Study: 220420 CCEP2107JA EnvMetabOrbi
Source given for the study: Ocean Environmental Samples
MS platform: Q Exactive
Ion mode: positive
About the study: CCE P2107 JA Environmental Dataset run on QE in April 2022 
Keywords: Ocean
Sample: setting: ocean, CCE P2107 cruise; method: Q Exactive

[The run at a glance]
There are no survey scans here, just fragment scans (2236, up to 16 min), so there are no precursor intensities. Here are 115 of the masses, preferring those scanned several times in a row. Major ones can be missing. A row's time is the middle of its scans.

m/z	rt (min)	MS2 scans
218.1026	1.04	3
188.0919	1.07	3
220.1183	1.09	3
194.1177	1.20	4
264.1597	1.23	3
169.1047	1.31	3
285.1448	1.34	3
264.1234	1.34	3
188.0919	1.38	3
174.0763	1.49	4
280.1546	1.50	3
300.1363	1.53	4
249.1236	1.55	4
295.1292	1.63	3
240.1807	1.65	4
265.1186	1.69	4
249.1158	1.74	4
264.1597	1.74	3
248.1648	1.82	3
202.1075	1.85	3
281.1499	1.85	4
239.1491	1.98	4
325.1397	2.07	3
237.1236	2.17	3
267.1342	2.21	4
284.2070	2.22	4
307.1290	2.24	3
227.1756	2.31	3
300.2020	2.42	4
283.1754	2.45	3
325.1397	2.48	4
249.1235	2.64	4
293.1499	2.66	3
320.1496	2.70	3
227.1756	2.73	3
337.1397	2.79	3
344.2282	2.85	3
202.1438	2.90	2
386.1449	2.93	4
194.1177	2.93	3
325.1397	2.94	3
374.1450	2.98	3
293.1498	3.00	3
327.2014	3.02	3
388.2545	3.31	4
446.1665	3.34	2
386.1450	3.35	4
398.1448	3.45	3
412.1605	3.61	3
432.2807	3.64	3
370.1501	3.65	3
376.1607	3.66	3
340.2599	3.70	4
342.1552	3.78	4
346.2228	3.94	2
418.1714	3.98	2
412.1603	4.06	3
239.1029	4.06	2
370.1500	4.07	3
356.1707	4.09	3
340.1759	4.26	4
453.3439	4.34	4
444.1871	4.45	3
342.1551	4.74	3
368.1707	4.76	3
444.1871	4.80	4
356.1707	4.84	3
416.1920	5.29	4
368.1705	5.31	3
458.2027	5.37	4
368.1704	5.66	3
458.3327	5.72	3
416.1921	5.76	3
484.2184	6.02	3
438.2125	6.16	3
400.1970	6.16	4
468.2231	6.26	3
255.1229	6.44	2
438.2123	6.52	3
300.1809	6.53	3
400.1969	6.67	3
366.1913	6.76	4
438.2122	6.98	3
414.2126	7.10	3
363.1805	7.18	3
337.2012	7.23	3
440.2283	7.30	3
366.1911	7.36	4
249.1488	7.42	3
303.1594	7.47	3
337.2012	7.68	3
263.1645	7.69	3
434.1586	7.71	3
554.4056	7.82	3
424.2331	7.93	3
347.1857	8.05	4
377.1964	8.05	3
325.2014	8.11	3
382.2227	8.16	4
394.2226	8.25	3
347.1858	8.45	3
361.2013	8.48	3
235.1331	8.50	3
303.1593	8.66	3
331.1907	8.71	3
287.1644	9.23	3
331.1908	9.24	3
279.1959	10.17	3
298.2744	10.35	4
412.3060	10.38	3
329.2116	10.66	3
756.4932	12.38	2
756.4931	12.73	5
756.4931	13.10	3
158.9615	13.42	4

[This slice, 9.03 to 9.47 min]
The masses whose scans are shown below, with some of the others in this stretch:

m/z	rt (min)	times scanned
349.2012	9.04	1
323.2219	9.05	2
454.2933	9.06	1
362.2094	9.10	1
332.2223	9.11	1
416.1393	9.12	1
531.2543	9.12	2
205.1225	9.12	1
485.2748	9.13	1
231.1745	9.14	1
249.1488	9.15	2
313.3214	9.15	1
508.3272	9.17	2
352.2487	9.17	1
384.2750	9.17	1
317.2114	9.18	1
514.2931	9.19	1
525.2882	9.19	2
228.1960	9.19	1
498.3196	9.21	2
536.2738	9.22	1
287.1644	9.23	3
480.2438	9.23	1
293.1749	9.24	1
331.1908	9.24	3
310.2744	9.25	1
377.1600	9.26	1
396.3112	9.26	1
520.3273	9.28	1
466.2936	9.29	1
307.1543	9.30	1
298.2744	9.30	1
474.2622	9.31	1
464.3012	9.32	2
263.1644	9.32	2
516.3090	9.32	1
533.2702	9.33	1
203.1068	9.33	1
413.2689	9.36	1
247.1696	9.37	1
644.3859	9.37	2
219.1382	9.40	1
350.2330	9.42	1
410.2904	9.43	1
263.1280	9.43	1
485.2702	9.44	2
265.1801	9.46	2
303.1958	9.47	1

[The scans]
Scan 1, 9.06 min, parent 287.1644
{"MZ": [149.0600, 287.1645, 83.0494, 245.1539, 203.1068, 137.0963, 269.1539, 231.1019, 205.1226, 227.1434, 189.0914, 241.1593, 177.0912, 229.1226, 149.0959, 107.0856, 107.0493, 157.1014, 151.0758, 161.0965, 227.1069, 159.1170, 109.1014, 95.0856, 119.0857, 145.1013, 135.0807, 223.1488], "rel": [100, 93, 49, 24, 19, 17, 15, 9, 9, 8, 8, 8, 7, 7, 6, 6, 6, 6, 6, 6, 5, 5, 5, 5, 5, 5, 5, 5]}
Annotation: Ion formula C18H23O3+; adduct and structure open. Confidence 1.00.
Peak assignments: 287.1645: C18H23O3+ precursor; 269.1539: C18H21O2+ loss of H2O; 245.1539: C16H21O2+ loss of C2H2O; 241.1593: C17H21O+ loss of CH2O2; 231.1019: C14H15O3+ loss of C4H8; 229.1226: C15H17O2+ loss of C3H6O; 227.1434: C16H19O+ loss of C2H4O2; 227.1069: C15H15O2+ loss of C3H8O; 223.1488: C17H19+ loss of CH2O2 + H2O; 205.1226: C13H17O2+ loss of C5H6O; 203.1068: C13H15O2+ loss of C5H8O; 189.0914: C12H13O2+ loss of C6H10O; 177.0912: C11H13O2+; 161.0965: C11H13O+; 159.1170: C12H15+; 157.1014: C12H13+; 151.0758: C9H11O2+; 149.0959: C10H13O+; 149.0600: C9H9O2+; 137.0963: C9H13O+; 135.0807: C9H11O+; 119.0857: C9H11+; 109.1014: C8H13+; 107.0856: C8H11+; 107.0493: C7H7O+; 95.0856: C7H11+; 83.0494: C5H7O+

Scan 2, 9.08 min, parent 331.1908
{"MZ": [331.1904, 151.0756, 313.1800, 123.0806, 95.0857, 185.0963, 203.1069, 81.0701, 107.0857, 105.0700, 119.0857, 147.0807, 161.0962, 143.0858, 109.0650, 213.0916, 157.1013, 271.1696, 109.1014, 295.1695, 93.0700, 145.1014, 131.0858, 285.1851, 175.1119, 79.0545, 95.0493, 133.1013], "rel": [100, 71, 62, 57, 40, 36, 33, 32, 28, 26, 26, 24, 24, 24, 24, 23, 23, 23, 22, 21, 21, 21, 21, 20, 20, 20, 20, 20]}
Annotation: Ion formula C20H27O4+; adduct and structure open. Confidence 1.00.
Peak assignments: 331.1904: C20H27O4+ precursor; 313.1800: C20H25O3+ loss of H2O; 295.1695: C20H23O2+ loss of 2 H2O; 285.1851: C19H25O2+ loss of CH2O2; 271.1696: C18H23O2+ loss of C2H4O2; 213.0916: C14H13O2+; 203.1069: C13H15O2+; 185.0963: C13H13O+; 175.1119: C12H15O+; 161.0962: C11H13O+; 157.1013: C12H13+; 151.0756: C9H11O2+; 147.0807: C10H11O+; 143.0858: C11H11+; 131.0858: C10H11+; 123.0806: C8H11O+; 119.0857: C9H11+; 109.1014: C8H13+; 109.0650: C7H9O+; 107.0857: C8H11+; 105.0700: C8H9+; 95.0857: C7H11+; 95.0493: C6H7O+; 93.0700: C7H9+; 81.0701: C6H9+; 79.0545: C6H7+

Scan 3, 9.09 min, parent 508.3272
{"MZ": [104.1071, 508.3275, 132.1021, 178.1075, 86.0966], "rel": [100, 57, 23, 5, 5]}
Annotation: Likely CCC=CCC=CCC=CCC=CCC=CCC(=O)OCC(O)COC(OCC[N+](C)(C)C)C(=O)[O-] or a close isomer (C28H45NO7, [M+H]+). Confidence 0.71.
Peak assignments: 508.3275: C28H46NO7+ precursor; 178.1075: C7H16NO4+; 132.1021: C6H14NO2+; 104.1071: C5H14NO+; 86.0966: C5H12N+

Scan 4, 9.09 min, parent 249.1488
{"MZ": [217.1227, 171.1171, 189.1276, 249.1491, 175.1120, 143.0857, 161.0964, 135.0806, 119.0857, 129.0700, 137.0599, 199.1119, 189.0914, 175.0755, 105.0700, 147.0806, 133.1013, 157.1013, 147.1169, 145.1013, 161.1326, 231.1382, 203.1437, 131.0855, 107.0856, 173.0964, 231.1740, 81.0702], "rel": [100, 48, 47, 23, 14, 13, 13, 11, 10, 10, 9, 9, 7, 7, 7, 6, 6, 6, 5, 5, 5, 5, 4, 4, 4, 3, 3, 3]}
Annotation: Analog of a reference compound (CC1C(=O)OC2C1CCC1(C)C(=O)C(=O)C(O)C(C)C21); mass difference -31.9898, -O2. Formula C15H20O3, [M+H]+. The link is tentative.
Peak assignments: 249.1491: C15H21O3+ precursor; 231.1382: C15H19O2+ loss of H2O; 217.1227: C14H17O2+ loss of CH4O; 203.1437: C14H19O+ loss of CH2O2; 199.1119: C14H15O+; 189.1276: C13H17O+ loss of C2H4O2; 189.0914: C12H13O2+ loss of C3H8O; 175.1120: C12H15O+ loss of C3H6O2; 175.0755: C11H11O2+ loss of C4H10O; 173.0964: C12H13O+ loss of C3H8O2; 171.1171: C13H15+ loss of C2H6O3; 161.1326: C12H17+ loss of C3H4O3; 161.0964: C11H13O+ loss of C4H8O2; 157.1013: C12H13+ loss of C3H8O3; 147.1169: C11H15+; 147.0806: C10H11O+; 143.0857: C11H11+; 135.0806: C9H11O+; 131.0855: C10H11+; 129.0700: C10H9+; 119.0857: C9H11+; 107.0856: C8H11+; 105.0700: C8H9+

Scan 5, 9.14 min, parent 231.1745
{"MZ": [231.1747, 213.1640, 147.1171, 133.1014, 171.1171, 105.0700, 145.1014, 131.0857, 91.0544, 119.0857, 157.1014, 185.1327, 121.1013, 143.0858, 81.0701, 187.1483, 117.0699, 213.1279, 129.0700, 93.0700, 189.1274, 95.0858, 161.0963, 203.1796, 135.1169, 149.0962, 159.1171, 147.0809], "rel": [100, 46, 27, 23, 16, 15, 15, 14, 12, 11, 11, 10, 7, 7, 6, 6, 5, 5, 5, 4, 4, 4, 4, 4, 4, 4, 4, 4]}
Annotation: Ion formula C16H23O+; adduct and structure open. Confidence 1.00.
Peak assignments: 231.1747: C16H23O+ precursor; 213.1640: C16H21+ loss of H2O; 203.1796: C15H23+ loss of CO; 189.1274: C13H17O+ loss of C3H6; 187.1483: C14H19+ loss of C2H4O; 185.1327: C14H17+ loss of C2H6O; 171.1171: C13H15+ loss of C3H8O; 161.0963: C11H13O+ loss of C5H10; 159.1171: C12H15+ loss of C4H8O; 157.1014: C12H13+ loss of C4H10O; 149.0962: C10H13O+ loss of C6H10; 147.1171: C11H15+ loss of C5H8O; 147.0809: C10H11O+ loss of C6H12; 143.0858: C11H11+ loss of C5H12O; 135.1169: C10H15+ loss of C6H8O; 131.0857: C10H11+; 129.0700: C10H9+; 121.1013: C9H13+; 119.0857: C9H11+; 117.0699: C9H9+; 105.0700: C8H9+; 95.0858: C7H11+; 93.0700: C7H9+; 91.0544: C7H7+; 81.0701: C6H9+

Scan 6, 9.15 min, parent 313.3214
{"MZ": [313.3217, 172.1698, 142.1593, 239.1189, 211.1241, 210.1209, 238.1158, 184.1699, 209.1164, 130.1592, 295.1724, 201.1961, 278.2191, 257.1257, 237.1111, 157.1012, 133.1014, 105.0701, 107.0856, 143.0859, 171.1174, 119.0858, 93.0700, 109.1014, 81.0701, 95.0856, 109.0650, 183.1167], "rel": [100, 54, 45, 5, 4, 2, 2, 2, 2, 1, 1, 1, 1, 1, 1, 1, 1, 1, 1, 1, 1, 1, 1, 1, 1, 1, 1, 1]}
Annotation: Likely formula C19H40N2O ([M+H]+, ion C19H41N2O+). Confidence 0.97.
Peak assignments: 313.3217: C19H41N2O+ precursor; 172.1698: C10H22NO+; 142.1593: C9H20N+
Candidates for C19H40N2O [M+H]+, with the chance of each: CCCCCCCCNCCC(=O)NCCCCCCCC (in silico): 0.10; other: 0.90

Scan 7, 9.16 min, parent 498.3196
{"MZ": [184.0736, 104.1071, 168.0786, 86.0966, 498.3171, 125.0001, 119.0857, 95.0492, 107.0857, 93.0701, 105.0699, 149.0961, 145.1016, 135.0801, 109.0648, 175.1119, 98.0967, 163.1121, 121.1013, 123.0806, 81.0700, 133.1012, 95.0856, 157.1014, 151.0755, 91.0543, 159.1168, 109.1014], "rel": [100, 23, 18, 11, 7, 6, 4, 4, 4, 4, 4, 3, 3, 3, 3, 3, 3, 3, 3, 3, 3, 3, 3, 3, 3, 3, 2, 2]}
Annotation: Ion formula C23H49NO8P+; adduct and structure open. Confidence 0.98.
Peak assignments: 498.3171: C23H49NO8P+ precursor; 184.0736: C5H15NO4P+; 168.0786: C5H15NO3P+; 125.0001: C2H6O4P+; 119.0857: C9H11+; 107.0857: C8H11+; 104.1071: C5H14NO+; 95.0492: C6H7O+; 86.0966: C5H12N+

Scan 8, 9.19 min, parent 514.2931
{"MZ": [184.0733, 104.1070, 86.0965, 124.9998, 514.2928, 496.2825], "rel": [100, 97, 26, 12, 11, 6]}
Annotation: LPC 18:5, C26H44NO7P, [M+H]+; lysophosphatidylcholine by its class-specific fragments.
Peak assignments: 514.2928: C26H45NO7P+ precursor; 496.2825: C26H43NO6P+ loss of H2O; 184.0733: C5H15NO4P+; 124.9998: C2H6O4P+; 104.1070: C5H14NO+; 86.0965: C5H12N+

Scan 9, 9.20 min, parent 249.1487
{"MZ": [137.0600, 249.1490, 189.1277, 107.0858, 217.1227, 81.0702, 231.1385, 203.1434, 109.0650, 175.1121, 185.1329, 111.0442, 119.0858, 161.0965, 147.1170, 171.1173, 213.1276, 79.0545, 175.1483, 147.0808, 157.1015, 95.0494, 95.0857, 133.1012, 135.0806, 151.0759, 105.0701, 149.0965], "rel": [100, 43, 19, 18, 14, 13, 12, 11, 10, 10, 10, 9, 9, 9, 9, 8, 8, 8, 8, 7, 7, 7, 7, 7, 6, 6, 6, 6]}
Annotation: Ion formula C15H21O3+; adduct and structure open. Confidence 1.00.
Peak assignments: 249.1490: C15H21O3+ precursor; 231.1385: C15H19O2+ loss of H2O; 217.1227: C14H17O2+ loss of CH4O; 213.1276: C15H17O+ loss of 2 H2O; 203.1434: C14H19O+ loss of CH2O2; 189.1277: C13H17O+ loss of C2H4O2; 185.1329: C14H17+ loss of CH2O2 + H2O; 175.1483: C13H19+ loss of C2H2O3; 175.1121: C12H15O+ loss of C3H6O2; 171.1173: C13H15+ loss of C2H6O3; 161.0965: C11H13O+ loss of C4H8O2; 157.1015: C12H13+ loss of C3H8O3; 151.0759: C9H11O2+ loss of C6H10O; 149.0965: C10H13O+; 147.1170: C11H15+; 147.0808: C10H11O+; 137.0600: C8H9O2+; 135.0806: C9H11O+; 119.0858: C9H11+; 111.0442: C6H7O2+; 109.0650: C7H9O+; 107.0858: C8H11+; 105.0701: C8H9+; 95.0857: C7H11+; 95.0494: C6H7O+; 81.0702: C6H9+; 79.0545: C6H7+

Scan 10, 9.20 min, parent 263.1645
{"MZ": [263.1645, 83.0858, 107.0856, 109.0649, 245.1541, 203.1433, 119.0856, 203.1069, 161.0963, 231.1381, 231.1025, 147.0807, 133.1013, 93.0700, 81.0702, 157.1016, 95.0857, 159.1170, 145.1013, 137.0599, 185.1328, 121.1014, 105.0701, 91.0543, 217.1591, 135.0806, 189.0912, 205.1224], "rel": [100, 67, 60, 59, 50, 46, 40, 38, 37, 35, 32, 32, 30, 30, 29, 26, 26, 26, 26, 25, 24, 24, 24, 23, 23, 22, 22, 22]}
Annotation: Ion formula C16H23O3+; adduct and structure open. Confidence 1.00.
Peak assignments: 263.1645: C16H23O3+ precursor; 245.1541: C16H21O2+ loss of H2O; 231.1381: C15H19O2+ loss of CH4O; 217.1591: C15H21O+ loss of CH2O2; 205.1224: C13H17O2+ loss of C3H6O; 203.1433: C14H19O+ loss of C2H4O2; 203.1069: C13H15O2+ loss of C3H8O; 189.0912: C12H13O2+ loss of C4H10O; 185.1328: C14H17+ loss of C2H6O3; 161.0963: C11H13O+; 159.1170: C12H15+; 157.1016: C12H13+; 147.0807: C10H11O+; 137.0599: C8H9O2+; 135.0806: C9H11O+; 121.1014: C9H13+; 119.0856: C9H11+; 109.0649: C7H9O+; 107.0856: C8H11+; 105.0701: C8H9+; 95.0857: C7H11+; 93.0700: C7H9+; 91.0543: C7H7+; 83.0858: C6H11+; 81.0702: C6H9+

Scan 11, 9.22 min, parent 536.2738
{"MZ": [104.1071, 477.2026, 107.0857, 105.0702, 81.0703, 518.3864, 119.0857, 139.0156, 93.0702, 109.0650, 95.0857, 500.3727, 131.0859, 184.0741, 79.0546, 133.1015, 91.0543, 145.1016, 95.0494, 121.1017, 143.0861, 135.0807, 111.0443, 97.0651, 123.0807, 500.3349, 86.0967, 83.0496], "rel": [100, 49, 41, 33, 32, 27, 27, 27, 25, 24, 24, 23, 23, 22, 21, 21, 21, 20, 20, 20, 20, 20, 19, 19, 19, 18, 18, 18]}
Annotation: Elutes with scan 8, and together they fit one molecule, C26H44NO7P, as [M+H]+ there and [M+Na]+ here. So this ion is probably C26H44NNaO7P+.
Peak assignments: 477.2026: C23H35NaO7P+ loss of C3H9N; 143.0861: C11H11+; 135.0807: C9H11O+; 131.0859: C10H11+; 123.0807: C8H11O+; 121.1017: C9H13+; 119.0857: C9H11+; 111.0443: C6H7O2+; 109.0650: C7H9O+; 107.0857: C8H11+; 105.0702: C8H9+; 104.1071: C5H14NO+; 97.0651: C6H9O+; 95.0857: C7H11+; 95.0494: C6H7O+; 93.0702: C7H9+; 91.0543: C7H7+; 86.0967: C5H12N+; 83.0496: C5H7O+; 81.0703: C6H9+; 79.0546: C6H7+

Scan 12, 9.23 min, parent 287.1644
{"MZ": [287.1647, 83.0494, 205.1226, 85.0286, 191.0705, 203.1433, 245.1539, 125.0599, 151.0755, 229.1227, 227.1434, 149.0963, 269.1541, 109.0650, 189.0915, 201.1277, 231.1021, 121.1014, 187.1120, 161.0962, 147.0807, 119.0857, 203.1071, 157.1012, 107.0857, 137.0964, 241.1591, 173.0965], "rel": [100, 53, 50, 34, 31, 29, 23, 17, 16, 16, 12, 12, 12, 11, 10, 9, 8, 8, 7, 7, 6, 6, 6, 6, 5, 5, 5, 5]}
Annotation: Ion formula C18H23O3+; adduct and structure open. Confidence 0.99.
Peak assignments: 287.1647: C18H23O3+ precursor; 269.1541: C18H21O2+ loss of H2O; 245.1539: C16H21O2+ loss of C2H2O; 241.1591: C17H21O+ loss of CH2O2; 231.1021: C14H15O3+ loss of C4H8; 229.1227: C15H17O2+ loss of C3H6O; 227.1434: C16H19O+ loss of C2H4O2; 205.1226: C13H17O2+ loss of C5H6O; 203.1433: C14H19O+ loss of C4H4O2; 203.1071: C13H15O2+ loss of C5H8O; 201.1277: C14H17O+ loss of C4H6O2; 191.0705: C11H11O3+ loss of C7H12; 189.0915: C12H13O2+ loss of C6H10O; 187.1120: C13H15O+; 173.0965: C12H13O+; 161.0962: C11H13O+; 157.1012: C12H13+; 151.0755: C9H11O2+; 149.0963: C10H13O+; 147.0807: C10H11O+; 137.0964: C9H13O+; 125.0599: C7H9O2+; 121.1014: C9H13+; 119.0857: C9H11+; 109.0650: C7H9O+; 107.0857: C8H11+; 85.0286: C4H5O2+; 83.0494: C5H7O+

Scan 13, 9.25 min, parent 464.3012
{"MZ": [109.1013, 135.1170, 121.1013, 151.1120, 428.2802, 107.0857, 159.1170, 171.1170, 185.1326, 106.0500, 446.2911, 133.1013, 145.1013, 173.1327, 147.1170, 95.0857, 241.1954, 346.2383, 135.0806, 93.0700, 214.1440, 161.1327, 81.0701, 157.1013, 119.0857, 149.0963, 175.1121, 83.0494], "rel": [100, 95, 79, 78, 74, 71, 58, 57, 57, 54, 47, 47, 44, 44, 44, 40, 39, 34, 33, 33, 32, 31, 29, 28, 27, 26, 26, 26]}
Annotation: Ion formula C26H42NO6+; adduct and structure open. Confidence 1.00.
Peak assignments: 446.2911: C26H40NO5+ loss of H2O; 428.2802: C26H38NO4+ loss of 2 H2O; 346.2383: C21H32NO3+; 241.1954: C18H25+; 214.1440: C11H20NO3+; 185.1326: C14H17+; 175.1121: C12H15O+; 173.1327: C13H17+; 171.1170: C13H15+; 161.1327: C12H17+; 159.1170: C12H15+; 157.1013: C12H13+; 151.1120: C10H15O+; 149.0963: C10H13O+; 147.1170: C11H15+; 135.1170: C10H15+; 135.0806: C9H11O+; 121.1013: C9H13+; 119.0857: C9H11+; 109.1013: C8H13+; 107.0857: C8H11+; 106.0500: C3H8NO3+; 95.0857: C7H11+; 93.0700: C7H9+; 83.0494: C5H7O+; 81.0701: C6H9+

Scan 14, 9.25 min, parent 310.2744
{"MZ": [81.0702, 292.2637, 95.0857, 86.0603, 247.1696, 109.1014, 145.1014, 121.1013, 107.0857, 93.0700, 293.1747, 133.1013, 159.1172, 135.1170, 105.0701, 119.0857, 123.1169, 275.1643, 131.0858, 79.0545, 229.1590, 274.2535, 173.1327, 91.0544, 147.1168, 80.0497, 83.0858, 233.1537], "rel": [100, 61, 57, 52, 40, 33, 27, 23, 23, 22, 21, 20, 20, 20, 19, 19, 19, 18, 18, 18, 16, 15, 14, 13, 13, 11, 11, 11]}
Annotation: Ion formula C19H36NO2+; adduct and structure open. Confidence 1.00.
Peak assignments: 292.2637: C19H34NO+ loss of H2O; 274.2535: C19H32N+ loss of 2 H2O; 159.1172: C12H15+; 147.1168: C11H15+; 135.1170: C10H15+; 131.0858: C10H11+; 123.1169: C9H15+; 121.1013: C9H13+; 119.0857: C9H11+; 109.1014: C8H13+; 107.0857: C8H11+; 105.0701: C8H9+; 95.0857: C7H11+; 93.0700: C7H9+; 91.0544: C7H7+; 86.0603: C4H8NO+; 83.0858: C6H11+; 81.0702: C6H9+; 80.0497: C5H6N+; 79.0545: C6H7+

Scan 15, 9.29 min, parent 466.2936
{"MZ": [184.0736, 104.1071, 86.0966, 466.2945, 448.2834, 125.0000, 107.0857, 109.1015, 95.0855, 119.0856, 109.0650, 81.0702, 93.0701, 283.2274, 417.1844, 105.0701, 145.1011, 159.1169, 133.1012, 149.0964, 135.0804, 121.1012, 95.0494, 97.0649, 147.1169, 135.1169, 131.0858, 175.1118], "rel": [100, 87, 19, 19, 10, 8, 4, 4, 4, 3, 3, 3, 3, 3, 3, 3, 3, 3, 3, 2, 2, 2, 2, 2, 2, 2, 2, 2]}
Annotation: lysophosphatidylcholine; LPC 14:1; C22H44NO7P; [M+H]+.
Peak assignments: 466.2945: C22H45NO7P+ precursor; 448.2834: C22H43NO6P+ loss of H2O; 184.0736: C5H15NO4P+; 125.0000: C2H6O4P+; 107.0857: C8H11+; 104.1071: C5H14NO+; 86.0966: C5H12N+

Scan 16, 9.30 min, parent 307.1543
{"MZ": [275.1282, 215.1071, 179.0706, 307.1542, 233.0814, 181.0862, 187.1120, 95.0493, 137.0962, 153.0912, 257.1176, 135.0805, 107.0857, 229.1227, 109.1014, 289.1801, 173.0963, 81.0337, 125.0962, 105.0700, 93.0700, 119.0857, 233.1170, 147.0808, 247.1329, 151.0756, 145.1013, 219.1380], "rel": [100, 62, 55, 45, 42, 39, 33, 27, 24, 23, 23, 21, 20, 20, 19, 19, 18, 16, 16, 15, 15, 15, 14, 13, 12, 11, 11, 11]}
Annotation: Likely formula C17H22O5 ([M+H]+, ion C17H23O5+). Confidence 0.92.
Peak assignments: 307.1542: C17H23O5+ precursor; 275.1282: C16H19O4+ loss of CH4O; 257.1176: C16H17O3+; 247.1329: C15H19O3+ loss of C2H4O2; 233.1170: C14H17O3+ loss of C3H6O2; 233.0814: C13H13O4+ loss of C4H10O; 229.1227: C15H17O2+ loss of C2H6O3; 219.1380: C14H19O2+ loss of C3H4O3; 215.1071: C14H15O2+ loss of C3H8O3; 187.1120: C13H15O+; 181.0862: C10H13O3+; 179.0706: C10H11O3+; 173.0963: C12H13O+; 153.0912: C9H13O2+; 151.0756: C9H11O2+; 147.0808: C10H11O+; 137.0962: C9H13O+; 135.0805: C9H11O+; 125.0962: C8H13O+; 119.0857: C9H11+; 109.1014: C8H13+; 107.0857: C8H11+; 105.0700: C8H9+; 95.0493: C6H7O+; 93.0700: C7H9+; 81.0337: C5H5O+

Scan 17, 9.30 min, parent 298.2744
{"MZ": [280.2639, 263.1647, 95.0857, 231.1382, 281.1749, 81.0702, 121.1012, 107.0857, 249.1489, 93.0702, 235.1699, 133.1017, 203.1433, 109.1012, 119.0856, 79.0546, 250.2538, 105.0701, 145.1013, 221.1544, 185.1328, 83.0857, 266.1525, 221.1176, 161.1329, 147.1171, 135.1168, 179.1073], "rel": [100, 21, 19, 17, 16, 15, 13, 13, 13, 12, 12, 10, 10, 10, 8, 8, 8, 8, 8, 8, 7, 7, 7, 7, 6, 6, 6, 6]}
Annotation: Likely formula C18H35NO2 ([M+H]+, ion C18H36NO2+). Confidence 0.85.
Peak assignments: 280.2639: C18H34NO+ loss of H2O; 250.2538: C17H32N+ loss of CH4O2; 161.1329: C12H17+; 147.1171: C11H15+; 135.1168: C10H15+; 121.1012: C9H13+; 119.0856: C9H11+; 109.1012: C8H13+; 107.0857: C8H11+; 105.0701: C8H9+; 95.0857: C7H11+; 93.0702: C7H9+; 83.0857: C6H11+; 81.0702: C6H9+; 79.0546: C6H7+

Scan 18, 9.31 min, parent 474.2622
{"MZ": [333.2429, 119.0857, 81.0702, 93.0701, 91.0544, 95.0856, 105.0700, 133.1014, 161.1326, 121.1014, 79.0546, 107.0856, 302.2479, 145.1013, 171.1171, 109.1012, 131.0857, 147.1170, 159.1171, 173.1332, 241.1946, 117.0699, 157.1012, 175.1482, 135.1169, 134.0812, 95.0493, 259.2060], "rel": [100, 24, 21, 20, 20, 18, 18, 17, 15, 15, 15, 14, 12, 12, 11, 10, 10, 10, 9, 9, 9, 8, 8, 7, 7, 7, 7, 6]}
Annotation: [M+H]+ of LPE 18:4, C23H40NO7P (rule-based lipid annotation).
Peak assignments: 333.2429: C21H33O3+; 302.2479: C20H32NO+; 259.2060: C18H27O+; 241.1946: C18H25+; 175.1482: C13H19+; 173.1332: C13H17+; 171.1171: C13H15+; 161.1326: C12H17+; 159.1171: C12H15+; 157.1012: C12H13+; 147.1170: C11H15+; 135.1169: C10H15+; 134.0812: C5H12NO3+; 131.0857: C10H11+; 121.1014: C9H13+; 119.0857: C9H11+; 117.0699: C9H9+; 109.1012: C8H13+; 107.0856: C8H11+; 105.0700: C8H9+; 95.0856: C7H11+; 95.0493: C6H7O+; 93.0701: C7H9+; 91.0544: C7H7+; 81.0702: C6H9+; 79.0546: C6H7+

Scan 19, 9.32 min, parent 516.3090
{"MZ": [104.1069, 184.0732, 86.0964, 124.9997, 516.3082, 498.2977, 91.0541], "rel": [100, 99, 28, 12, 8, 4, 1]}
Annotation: lysophosphatidylcholine; LPC 18:4; C26H46NO7P; [M+H]+.
Peak assignments: 516.3082: C26H47NO7P+ precursor; 498.2977: C26H45NO6P+ loss of H2O; 184.0732: C5H15NO4P+; 124.9997: C2H6O4P+; 104.1069: C5H14NO+; 86.0964: C5H12N+

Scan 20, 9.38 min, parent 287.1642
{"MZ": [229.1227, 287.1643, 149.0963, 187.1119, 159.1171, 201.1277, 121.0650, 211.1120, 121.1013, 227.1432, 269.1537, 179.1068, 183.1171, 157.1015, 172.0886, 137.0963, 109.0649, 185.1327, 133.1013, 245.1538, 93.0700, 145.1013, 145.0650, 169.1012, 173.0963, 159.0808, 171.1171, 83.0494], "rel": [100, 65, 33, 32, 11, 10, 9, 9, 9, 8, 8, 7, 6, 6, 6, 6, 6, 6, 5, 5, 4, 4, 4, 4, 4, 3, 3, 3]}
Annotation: Ion formula C18H23O3+; adduct and structure open. Confidence 1.00.
Peak assignments: 287.1643: C18H23O3+ precursor; 269.1537: C18H21O2+ loss of H2O; 245.1538: C16H21O2+ loss of C2H2O; 229.1227: C15H17O2+ loss of C3H6O; 227.1432: C16H19O+ loss of C2H4O2; 211.1120: C15H15O+ loss of C3H8O2; 201.1277: C14H17O+ loss of C4H6O2; 187.1119: C13H15O+; 185.1327: C14H17+; 183.1171: C14H15+; 179.1068: C11H15O2+; 159.1171: C12H15+; 157.1015: C12H13+; 149.0963: C10H13O+; 137.0963: C9H13O+; 121.1013: C9H13+; 121.0650: C8H9O+; 109.0649: C7H9O+; 93.0700: C7H9+

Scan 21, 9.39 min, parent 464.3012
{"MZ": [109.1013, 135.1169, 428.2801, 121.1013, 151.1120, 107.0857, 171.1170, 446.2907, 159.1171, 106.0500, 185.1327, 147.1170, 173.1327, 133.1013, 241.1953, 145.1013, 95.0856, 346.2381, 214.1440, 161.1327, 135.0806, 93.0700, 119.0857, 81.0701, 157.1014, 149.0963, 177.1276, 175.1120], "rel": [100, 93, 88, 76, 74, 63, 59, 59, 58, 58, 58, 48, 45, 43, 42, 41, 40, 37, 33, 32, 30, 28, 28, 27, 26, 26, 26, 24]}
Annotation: Ion formula C26H42NO6+; adduct and structure open. Confidence 1.00.
Peak assignments: 446.2907: C26H40NO5+ loss of H2O; 428.2801: C26H38NO4+ loss of 2 H2O; 346.2381: C21H32NO3+; 241.1953: C18H25+; 214.1440: C11H20NO3+; 185.1327: C14H17+; 177.1276: C12H17O+; 175.1120: C12H15O+; 173.1327: C13H17+; 171.1170: C13H15+; 161.1327: C12H17+; 159.1171: C12H15+; 157.1014: C12H13+; 151.1120: C10H15O+; 149.0963: C10H13O+; 147.1170: C11H15+; 135.1169: C10H15+; 135.0806: C9H11O+; 121.1013: C9H13+; 119.0857: C9H11+; 109.1013: C8H13+; 107.0857: C8H11+; 106.0500: C3H8NO3+; 95.0856: C7H11+; 93.0700: C7H9+; 81.0701: C6H9+

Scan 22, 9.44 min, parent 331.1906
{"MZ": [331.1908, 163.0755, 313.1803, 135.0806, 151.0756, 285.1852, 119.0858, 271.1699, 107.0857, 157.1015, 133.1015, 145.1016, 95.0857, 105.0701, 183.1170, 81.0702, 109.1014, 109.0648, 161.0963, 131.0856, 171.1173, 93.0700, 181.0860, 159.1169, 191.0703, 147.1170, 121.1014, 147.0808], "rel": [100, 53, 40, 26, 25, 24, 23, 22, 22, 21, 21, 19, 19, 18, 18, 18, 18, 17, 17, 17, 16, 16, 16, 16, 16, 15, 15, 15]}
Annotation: Ion formula C20H27O4+; adduct and structure open. Confidence 0.99.
Peak assignments: 331.1908: C20H27O4+ precursor; 313.1803: C20H25O3+ loss of H2O; 285.1852: C19H25O2+ loss of CH2O2; 271.1699: C18H23O2+ loss of C2H4O2; 191.0703: C11H11O3+; 183.1170: C14H15+; 181.0860: C10H13O3+; 171.1173: C13H15+; 163.0755: C10H11O2+; 161.0963: C11H13O+; 159.1169: C12H15+; 157.1015: C12H13+; 151.0756: C9H11O2+; 147.1170: C11H15+; 147.0808: C10H11O+; 135.0806: C9H11O+; 131.0856: C10H11+; 121.1014: C9H13+; 119.0858: C9H11+; 109.1014: C8H13+; 109.0648: C7H9O+; 107.0857: C8H11+; 105.0701: C8H9+; 95.0857: C7H11+; 93.0700: C7H9+; 81.0702: C6H9+

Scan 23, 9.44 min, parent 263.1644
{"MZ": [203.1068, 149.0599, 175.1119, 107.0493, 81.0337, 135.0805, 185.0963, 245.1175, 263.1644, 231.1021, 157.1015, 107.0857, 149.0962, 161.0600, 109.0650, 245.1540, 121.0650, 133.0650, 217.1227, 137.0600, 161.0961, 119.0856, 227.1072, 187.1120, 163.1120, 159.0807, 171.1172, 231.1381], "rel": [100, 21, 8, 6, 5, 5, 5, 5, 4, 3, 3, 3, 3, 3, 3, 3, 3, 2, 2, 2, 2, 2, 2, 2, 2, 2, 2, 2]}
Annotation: Ion formula C16H23O3+; adduct and structure open. Confidence 1.00.
Peak assignments: 263.1644: C16H23O3+ precursor; 203.1068: C13H15O2+ loss of C3H8O; 185.0963: C13H13O+; 175.1119: C12H15O+ loss of C4H8O2; 149.0599: C9H9O2+; 135.0805: C9H11O+; 107.0493: C7H7O+; 81.0337: C5H5O+

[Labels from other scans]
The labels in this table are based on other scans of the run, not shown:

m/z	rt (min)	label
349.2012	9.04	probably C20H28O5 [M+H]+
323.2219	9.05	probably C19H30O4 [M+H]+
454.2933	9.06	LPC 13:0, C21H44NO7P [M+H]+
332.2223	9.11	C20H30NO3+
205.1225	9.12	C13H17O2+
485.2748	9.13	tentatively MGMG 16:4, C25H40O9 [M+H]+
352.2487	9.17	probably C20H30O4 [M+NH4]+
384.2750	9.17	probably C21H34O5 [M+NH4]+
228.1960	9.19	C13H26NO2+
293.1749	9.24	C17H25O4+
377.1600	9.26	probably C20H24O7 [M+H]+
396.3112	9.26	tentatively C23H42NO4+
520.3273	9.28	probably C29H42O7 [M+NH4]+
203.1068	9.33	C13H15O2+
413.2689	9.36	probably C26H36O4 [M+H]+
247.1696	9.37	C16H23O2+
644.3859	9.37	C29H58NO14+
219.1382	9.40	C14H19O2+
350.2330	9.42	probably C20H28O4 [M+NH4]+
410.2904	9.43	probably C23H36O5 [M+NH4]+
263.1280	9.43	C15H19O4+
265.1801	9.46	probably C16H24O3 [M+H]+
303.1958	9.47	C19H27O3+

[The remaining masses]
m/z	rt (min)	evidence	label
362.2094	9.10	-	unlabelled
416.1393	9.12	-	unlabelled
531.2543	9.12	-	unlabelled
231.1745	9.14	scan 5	C16H23O+
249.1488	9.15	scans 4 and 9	probably C15H20O3 [M+H]+
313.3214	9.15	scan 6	probably C19H40N2O [M+H]+
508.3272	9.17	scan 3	likely CCC=CCC=CCC=CCC=CCC=CCC(=O)OCC(O)COC(OCC[N+](C)(C)C)C(=O)[O-] or an isomer, C28H45NO7 [M+H]+
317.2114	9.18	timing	probably [M+H-H2O]+ of the molecule that gives 352.2487 (C20H30O4)
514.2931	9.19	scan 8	LPC 18:5, C26H44NO7P [M+H]+
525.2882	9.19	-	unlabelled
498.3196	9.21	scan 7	C23H49NO8P+
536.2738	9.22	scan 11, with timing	probably [M+Na]+ of the molecule that gives 514.2931 (LPC 18:5)
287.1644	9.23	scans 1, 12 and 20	C18H23O3+
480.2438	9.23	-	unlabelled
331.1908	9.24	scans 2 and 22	C20H27O4+
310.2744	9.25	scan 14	C19H36NO2+
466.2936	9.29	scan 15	LPC 14:1, C22H44NO7P [M+H]+
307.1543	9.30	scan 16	probably C17H22O5 [M+H]+
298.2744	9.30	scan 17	probably C18H35NO2 [M+H]+
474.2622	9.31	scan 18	LPE 18:4, C23H40NO7P [M+H]+
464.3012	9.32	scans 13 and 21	C26H42NO6+
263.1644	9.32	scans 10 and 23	C16H23O3+
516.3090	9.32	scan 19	LPC 18:4, C26H46NO7P [M+H]+
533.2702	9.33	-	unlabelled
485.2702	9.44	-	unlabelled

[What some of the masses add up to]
- At 9.17 min, 2 masses probably come from one molecule, C20H30O4: 352.2487 [M+NH4]+ and 317.2114 [M+H-H2O]+.
- At 9.19 min, 2 masses probably come from one molecule, LPC 18:5 (C26H44NO7P): 514.2931 [M+H]+ and 536.2738 [M+Na]+.